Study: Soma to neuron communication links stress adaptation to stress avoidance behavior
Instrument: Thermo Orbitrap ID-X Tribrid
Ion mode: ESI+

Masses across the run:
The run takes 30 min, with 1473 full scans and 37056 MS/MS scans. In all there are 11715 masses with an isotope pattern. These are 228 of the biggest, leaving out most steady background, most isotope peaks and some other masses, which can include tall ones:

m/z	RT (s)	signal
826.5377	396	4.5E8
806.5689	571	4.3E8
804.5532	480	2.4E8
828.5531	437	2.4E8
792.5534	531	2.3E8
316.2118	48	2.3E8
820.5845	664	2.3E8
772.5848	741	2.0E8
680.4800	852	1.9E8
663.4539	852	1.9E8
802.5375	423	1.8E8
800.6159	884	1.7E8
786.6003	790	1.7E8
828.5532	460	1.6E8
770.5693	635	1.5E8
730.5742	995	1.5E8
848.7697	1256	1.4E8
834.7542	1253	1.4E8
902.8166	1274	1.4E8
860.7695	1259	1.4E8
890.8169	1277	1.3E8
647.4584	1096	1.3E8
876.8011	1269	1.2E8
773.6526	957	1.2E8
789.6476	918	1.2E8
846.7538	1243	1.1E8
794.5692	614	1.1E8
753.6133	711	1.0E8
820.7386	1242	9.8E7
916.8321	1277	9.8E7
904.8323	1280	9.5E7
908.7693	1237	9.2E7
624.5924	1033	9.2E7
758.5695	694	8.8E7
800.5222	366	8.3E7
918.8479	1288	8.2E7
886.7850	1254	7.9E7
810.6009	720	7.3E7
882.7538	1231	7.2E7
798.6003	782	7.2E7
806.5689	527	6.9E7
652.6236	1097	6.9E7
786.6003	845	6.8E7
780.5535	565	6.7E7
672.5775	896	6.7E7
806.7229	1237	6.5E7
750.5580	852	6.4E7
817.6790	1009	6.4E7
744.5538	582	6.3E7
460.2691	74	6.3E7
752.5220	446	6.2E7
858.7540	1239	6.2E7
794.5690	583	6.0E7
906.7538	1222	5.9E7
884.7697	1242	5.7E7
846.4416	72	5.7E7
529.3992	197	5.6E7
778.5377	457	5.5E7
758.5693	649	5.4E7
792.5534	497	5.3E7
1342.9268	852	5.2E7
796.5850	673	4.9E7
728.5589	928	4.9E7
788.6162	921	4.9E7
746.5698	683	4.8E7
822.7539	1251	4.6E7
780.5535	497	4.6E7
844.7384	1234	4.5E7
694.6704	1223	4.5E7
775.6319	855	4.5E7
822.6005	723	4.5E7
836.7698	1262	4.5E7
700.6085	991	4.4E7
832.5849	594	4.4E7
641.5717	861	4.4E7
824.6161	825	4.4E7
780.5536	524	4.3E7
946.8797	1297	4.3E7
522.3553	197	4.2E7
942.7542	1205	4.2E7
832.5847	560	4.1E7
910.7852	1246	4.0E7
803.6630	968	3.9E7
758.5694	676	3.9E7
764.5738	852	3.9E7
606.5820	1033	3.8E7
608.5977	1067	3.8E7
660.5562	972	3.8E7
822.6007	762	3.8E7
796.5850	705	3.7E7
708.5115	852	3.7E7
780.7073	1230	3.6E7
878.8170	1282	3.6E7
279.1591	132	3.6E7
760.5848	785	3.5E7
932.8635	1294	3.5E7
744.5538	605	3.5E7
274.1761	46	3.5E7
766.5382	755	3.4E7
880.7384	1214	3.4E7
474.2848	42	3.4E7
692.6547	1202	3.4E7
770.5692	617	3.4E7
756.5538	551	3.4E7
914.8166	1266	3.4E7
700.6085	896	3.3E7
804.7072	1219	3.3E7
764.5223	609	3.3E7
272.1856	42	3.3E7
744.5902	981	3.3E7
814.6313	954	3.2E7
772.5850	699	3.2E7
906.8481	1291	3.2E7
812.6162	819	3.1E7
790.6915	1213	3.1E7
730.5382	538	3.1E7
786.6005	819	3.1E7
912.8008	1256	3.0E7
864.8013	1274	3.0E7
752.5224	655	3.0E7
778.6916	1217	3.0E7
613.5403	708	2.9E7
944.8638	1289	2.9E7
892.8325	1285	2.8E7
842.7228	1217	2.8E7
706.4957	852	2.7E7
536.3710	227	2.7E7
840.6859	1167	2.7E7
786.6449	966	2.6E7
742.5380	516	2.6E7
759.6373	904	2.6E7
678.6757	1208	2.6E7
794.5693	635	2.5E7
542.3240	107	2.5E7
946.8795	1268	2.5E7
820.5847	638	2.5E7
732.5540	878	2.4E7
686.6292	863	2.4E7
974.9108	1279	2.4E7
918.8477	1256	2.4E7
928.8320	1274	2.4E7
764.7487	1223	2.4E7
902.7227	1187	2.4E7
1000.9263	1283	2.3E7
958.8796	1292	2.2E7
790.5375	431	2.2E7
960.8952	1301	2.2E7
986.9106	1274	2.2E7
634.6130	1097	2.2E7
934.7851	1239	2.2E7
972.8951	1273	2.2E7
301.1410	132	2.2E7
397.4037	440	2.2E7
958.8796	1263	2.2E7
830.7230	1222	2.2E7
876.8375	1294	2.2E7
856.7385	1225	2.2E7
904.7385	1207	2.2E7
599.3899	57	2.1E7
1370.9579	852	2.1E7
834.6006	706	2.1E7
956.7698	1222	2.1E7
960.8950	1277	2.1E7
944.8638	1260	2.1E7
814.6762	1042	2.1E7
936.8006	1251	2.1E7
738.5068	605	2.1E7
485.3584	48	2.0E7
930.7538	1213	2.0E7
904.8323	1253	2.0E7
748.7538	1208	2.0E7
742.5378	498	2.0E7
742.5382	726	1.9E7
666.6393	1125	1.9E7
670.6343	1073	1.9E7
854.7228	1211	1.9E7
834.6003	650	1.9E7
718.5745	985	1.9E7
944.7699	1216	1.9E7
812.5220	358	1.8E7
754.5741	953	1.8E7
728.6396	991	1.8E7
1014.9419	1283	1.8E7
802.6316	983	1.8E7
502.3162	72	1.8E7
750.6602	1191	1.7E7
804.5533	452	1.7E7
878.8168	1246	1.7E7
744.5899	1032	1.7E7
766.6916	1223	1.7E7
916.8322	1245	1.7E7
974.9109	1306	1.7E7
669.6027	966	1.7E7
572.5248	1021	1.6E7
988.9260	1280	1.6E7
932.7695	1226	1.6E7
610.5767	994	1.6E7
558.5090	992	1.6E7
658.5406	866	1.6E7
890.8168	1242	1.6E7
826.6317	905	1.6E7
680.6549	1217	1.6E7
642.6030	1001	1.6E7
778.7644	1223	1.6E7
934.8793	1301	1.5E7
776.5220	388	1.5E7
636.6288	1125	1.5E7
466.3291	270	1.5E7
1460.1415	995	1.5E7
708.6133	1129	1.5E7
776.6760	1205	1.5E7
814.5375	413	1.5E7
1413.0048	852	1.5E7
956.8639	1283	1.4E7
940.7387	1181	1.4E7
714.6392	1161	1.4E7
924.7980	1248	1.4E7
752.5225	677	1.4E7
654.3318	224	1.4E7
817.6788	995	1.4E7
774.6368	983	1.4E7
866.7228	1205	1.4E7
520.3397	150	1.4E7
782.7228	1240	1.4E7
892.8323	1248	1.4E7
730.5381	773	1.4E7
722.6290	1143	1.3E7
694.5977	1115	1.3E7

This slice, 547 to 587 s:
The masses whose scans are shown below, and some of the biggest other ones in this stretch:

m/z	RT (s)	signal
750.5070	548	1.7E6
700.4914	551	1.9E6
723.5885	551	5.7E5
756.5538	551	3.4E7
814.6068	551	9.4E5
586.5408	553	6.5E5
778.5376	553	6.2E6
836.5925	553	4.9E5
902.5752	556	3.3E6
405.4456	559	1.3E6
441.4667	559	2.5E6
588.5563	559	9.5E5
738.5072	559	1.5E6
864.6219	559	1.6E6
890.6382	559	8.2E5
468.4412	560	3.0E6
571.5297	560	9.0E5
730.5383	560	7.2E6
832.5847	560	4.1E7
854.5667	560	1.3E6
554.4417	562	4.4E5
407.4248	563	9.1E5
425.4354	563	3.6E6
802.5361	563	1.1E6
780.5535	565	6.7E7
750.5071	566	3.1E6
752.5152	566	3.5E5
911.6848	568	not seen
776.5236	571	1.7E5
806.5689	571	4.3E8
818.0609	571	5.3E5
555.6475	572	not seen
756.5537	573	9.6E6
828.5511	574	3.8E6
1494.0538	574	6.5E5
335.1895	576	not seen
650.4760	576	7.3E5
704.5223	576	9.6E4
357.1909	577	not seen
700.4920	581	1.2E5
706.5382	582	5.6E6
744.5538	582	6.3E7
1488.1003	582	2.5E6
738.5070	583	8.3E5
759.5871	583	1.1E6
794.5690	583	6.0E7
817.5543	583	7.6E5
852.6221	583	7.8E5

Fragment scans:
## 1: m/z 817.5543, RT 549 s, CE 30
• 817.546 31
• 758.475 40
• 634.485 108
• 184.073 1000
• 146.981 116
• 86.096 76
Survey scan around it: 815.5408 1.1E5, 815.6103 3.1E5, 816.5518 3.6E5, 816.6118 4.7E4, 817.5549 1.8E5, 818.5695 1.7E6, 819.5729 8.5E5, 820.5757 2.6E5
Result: Tentative composition C45H80NNaO8P+. The selected precursor is its M+1 isotope peak.

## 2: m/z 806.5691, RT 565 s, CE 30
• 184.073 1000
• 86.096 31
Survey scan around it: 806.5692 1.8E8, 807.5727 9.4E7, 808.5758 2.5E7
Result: Lipid PC 38:6 (C46H80NO8P, [M+H]+); chains and positions are not fixed.
Peak formulas, by exact mass: 184.073 = C5H15NO4P+

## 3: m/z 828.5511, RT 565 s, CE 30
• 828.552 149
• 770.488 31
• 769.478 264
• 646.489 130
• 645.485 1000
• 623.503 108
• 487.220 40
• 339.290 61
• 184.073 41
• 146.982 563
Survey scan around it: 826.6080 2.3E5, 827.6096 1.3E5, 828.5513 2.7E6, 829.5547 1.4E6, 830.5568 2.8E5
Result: Ion C46H80NNaO8P+, likely [M+Na]+ of C46H80NO8P; structure open. Likely class: Glycerophospholipids.
Peak formulas, by exact mass: 828.552 = precursor; 769.478 = C43H71NaO8P+; 623.503 = C41H67O4+; 487.220 = C25H37NaO6P+; 146.982 = C2H5NaO4P+

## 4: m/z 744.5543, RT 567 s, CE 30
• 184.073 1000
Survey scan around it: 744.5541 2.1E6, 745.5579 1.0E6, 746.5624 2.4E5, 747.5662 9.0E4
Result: Ion C41H79NO8P+, likely [M+H]+ of C41H78NO8P; structure open.
Peak formulas, by exact mass: 184.073 = C5H15NO4P+

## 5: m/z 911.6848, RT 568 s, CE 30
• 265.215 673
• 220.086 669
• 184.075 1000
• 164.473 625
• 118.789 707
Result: Tentative composition C51H96N2O9P+. Another ion of the same compound would help confirm this.

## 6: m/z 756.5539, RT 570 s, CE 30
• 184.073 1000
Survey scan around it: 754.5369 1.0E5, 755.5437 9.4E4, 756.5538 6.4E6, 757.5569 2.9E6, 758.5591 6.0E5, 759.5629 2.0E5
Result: Ion C42H79NO8P+, likely [M+H]+ of C42H78NO8P; structure open.
Peak formulas, by exact mass: 184.073 = C5H15NO4P+

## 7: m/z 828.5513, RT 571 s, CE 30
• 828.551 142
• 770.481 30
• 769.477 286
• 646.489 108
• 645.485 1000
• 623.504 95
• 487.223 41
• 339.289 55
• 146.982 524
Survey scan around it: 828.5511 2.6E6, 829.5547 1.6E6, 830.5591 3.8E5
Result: Ion C46H80NNaO8P+, likely [M+Na]+ of C46H80NO8P; structure open.
Peak formulas, by exact mass: 828.551 = precursor; 769.477 = C43H71NaO8P+; 623.504 = C41H67O4+; 339.289 = C21H39O3+; 146.982 = C2H5NaO4P+

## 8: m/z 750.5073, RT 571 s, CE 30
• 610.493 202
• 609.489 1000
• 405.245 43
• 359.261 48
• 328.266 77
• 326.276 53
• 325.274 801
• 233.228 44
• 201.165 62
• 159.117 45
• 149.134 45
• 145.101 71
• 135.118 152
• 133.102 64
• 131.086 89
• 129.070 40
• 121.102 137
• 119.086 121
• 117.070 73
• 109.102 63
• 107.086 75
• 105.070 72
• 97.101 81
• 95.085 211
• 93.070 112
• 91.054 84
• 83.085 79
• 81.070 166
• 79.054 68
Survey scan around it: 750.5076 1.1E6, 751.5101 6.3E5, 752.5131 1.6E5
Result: Lipid: PE 37:6 (C42H72NO8P, [M+H]+).
Peak formulas, by exact mass: 609.489 = C40H65O4+; 325.274 = C20H37O3+; 159.117 = C12H15+; 145.101 = C11H13+; 135.118 = C10H15+; 133.102 = C10H13+; 131.086 = C10H11+; 121.102 = C9H13+; 119.086 = C9H11+; 117.070 = C9H9+; 109.102 = C8H13+; 107.086 = C8H11+; 105.070 = C8H9+; 97.101 = C7H13+; 95.085 = C7H11+; 93.070 = C7H9+; 91.054 = C7H7+; 83.085 = C6H11+; 81.070 = C6H9+; 79.054 = C6H7+

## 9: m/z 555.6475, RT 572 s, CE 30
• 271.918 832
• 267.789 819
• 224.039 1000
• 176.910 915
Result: Reads as inorganic or metal-containing ion.

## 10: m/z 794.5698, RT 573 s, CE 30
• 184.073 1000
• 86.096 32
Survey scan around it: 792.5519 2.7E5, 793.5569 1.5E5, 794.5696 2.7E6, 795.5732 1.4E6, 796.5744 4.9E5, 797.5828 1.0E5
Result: Ion C45H81NO8P+, likely [M+H]+ of C45H80NO8P; structure open.
Peak formulas, by exact mass: 184.073 = C5H15NO4P+

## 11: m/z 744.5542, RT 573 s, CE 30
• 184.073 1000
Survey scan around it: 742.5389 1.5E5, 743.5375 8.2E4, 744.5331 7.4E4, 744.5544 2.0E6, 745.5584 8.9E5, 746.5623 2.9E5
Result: Ion C41H79NO8P+, likely [M+H]+ of C41H78NO8P; structure open.
Peak formulas, by exact mass: 184.073 = C5H15NO4P+

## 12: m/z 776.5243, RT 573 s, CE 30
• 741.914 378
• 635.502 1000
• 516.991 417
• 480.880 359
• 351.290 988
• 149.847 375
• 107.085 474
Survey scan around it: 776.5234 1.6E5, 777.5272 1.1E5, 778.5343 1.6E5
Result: Level 3: PE 39:7 | C44H74NO8P | [M+H]+. Sum composition; the individual chains are not resolved.
Peak formulas, by exact mass: 635.502 = C42H67O4+; 351.290 = C22H39O3+; 107.085 = C8H11+

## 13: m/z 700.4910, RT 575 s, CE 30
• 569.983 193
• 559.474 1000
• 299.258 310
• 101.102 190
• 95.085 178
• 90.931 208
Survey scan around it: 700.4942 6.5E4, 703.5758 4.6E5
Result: [M+H]+ of PE 33:3, C38H70NO8P (rule-based lipid annotation).
Peak formulas, by exact mass: 299.258 = C18H35O3+; 95.085 = C7H11+

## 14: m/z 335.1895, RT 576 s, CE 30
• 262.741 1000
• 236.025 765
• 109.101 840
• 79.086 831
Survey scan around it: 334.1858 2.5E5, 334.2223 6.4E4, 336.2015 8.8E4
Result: Tentative composition C15H28NO7+. The selected precursor is its M+1 isotope peak.

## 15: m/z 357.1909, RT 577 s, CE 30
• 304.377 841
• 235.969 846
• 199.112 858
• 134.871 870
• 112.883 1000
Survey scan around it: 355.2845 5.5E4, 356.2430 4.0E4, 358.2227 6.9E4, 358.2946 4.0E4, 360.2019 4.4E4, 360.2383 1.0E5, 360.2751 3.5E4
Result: Tentative composition C18H29O7+. Another ion of the same compound would help confirm this. Some main peaks are unassigned, so the spectrum may be mixed.

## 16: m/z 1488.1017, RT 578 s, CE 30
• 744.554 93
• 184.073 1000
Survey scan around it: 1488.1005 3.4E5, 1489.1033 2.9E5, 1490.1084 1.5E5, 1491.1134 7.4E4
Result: Appears at about the same time as scan 4, and the two masses fit one molecule, C41H78NO8P, as [M+H]+ there and [2M+H]+ here. So this ion is probably C82H157N2O16P2+.
Peak formulas, by exact mass: 184.073 = C5H15NO4P+

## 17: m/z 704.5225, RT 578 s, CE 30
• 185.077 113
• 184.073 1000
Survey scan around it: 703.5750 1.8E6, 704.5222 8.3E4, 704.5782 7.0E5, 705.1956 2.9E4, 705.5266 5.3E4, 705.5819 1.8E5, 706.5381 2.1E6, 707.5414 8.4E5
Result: Ion C38H75NO8P+, likely [M+H]+ of C38H74NO8P; structure open. Likely class: Glycerophospholipids.
Peak formulas, by exact mass: 184.073 = C5H15NO4P+

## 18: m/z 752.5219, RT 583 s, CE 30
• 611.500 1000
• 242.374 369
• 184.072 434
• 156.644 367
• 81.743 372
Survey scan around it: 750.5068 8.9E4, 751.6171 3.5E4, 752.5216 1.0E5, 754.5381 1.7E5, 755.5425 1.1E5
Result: Composition C42H75NO8P+; not identified further.

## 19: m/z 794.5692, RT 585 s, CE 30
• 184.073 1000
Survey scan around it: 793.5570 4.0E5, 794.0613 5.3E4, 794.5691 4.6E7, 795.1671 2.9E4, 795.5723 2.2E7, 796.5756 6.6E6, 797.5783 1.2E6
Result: Ion C45H81NO8P+, likely [M+H]+ of C45H80NO8P; structure open. Likely class: Glycerophospholipids.
Peak formulas, by exact mass: 184.073 = C5H15NO4P+

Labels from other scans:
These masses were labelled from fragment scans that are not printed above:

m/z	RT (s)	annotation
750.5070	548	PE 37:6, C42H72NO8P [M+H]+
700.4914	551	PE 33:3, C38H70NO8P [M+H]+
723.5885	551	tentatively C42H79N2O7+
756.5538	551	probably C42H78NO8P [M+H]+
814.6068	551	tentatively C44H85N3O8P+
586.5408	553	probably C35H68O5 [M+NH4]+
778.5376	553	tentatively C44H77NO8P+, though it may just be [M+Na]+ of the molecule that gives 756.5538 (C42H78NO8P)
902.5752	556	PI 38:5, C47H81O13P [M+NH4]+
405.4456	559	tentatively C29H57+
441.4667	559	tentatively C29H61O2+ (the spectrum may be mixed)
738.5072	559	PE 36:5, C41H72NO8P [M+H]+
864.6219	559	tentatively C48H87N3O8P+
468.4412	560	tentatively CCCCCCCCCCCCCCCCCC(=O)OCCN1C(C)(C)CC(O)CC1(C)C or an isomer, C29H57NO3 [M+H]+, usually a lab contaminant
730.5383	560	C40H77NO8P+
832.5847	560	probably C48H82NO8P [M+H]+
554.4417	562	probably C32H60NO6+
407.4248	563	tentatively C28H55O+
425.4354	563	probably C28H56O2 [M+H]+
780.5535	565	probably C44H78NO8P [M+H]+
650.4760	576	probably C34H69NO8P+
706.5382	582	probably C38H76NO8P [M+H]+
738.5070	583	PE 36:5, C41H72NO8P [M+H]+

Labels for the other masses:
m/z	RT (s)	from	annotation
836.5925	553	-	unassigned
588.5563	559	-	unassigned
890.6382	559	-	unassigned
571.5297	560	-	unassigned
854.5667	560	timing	probably [M+Na]+ of the molecule that gives 832.5847 (C48H82NO8P)
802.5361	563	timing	probably [M+Na]+ of the molecule that gives 780.5535 (C44H78NO8P)
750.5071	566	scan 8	PE 37:6, C42H72NO8P [M+H]+
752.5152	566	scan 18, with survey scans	probably an isotope peak of 750.5071, and not the ion that its scan alone suggests
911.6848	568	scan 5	tentatively C51H96N2O9P+ (not in the survey scan, so doubtful)
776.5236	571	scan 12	PE 39:7, C44H74NO8P [M+H]+
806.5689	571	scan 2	PC 38:6, C46H80NO8P [M+H]+
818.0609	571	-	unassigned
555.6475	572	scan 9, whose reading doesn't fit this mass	unassigned
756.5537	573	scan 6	probably C42H78NO8P [M+H]+
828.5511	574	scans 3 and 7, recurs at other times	probably C46H80NO8P [M+Na]+ (perhaps background, or a peak's tail)
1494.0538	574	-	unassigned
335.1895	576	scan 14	perhaps an isotope peak of C15H28NO7+ (not in the survey scan, so doubtful)
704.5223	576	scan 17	probably C38H74NO8P [M+H]+
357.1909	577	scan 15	tentatively C18H29O7+ (the spectrum may be mixed) (not in the survey scan, so doubtful)
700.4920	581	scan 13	PE 33:3, C38H70NO8P [M+H]+
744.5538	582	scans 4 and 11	probably C41H78NO8P [M+H]+
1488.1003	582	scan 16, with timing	probably [2M+H]+ of the molecule that gives 744.5538 (C41H78NO8P)
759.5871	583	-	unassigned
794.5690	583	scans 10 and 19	probably C45H80NO8P [M+H]+
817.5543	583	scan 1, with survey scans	probably an isotope peak of 816.5511
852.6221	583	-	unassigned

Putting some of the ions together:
- At 560 s, 2 masses probably come from one molecule, C48H82NO8P: 832.5847 [M+H]+ and 854.5667 [M+Na]+.
- At 565 s, 2 masses probably come from one molecule, C44H78NO8P: 780.5535 [M+H]+ and 802.5361 [M+Na]+.
- At 582 s, 2 masses probably come from one molecule, C41H78NO8P: 744.5538 [M+H]+ and 1488.1003 [2M+H]+.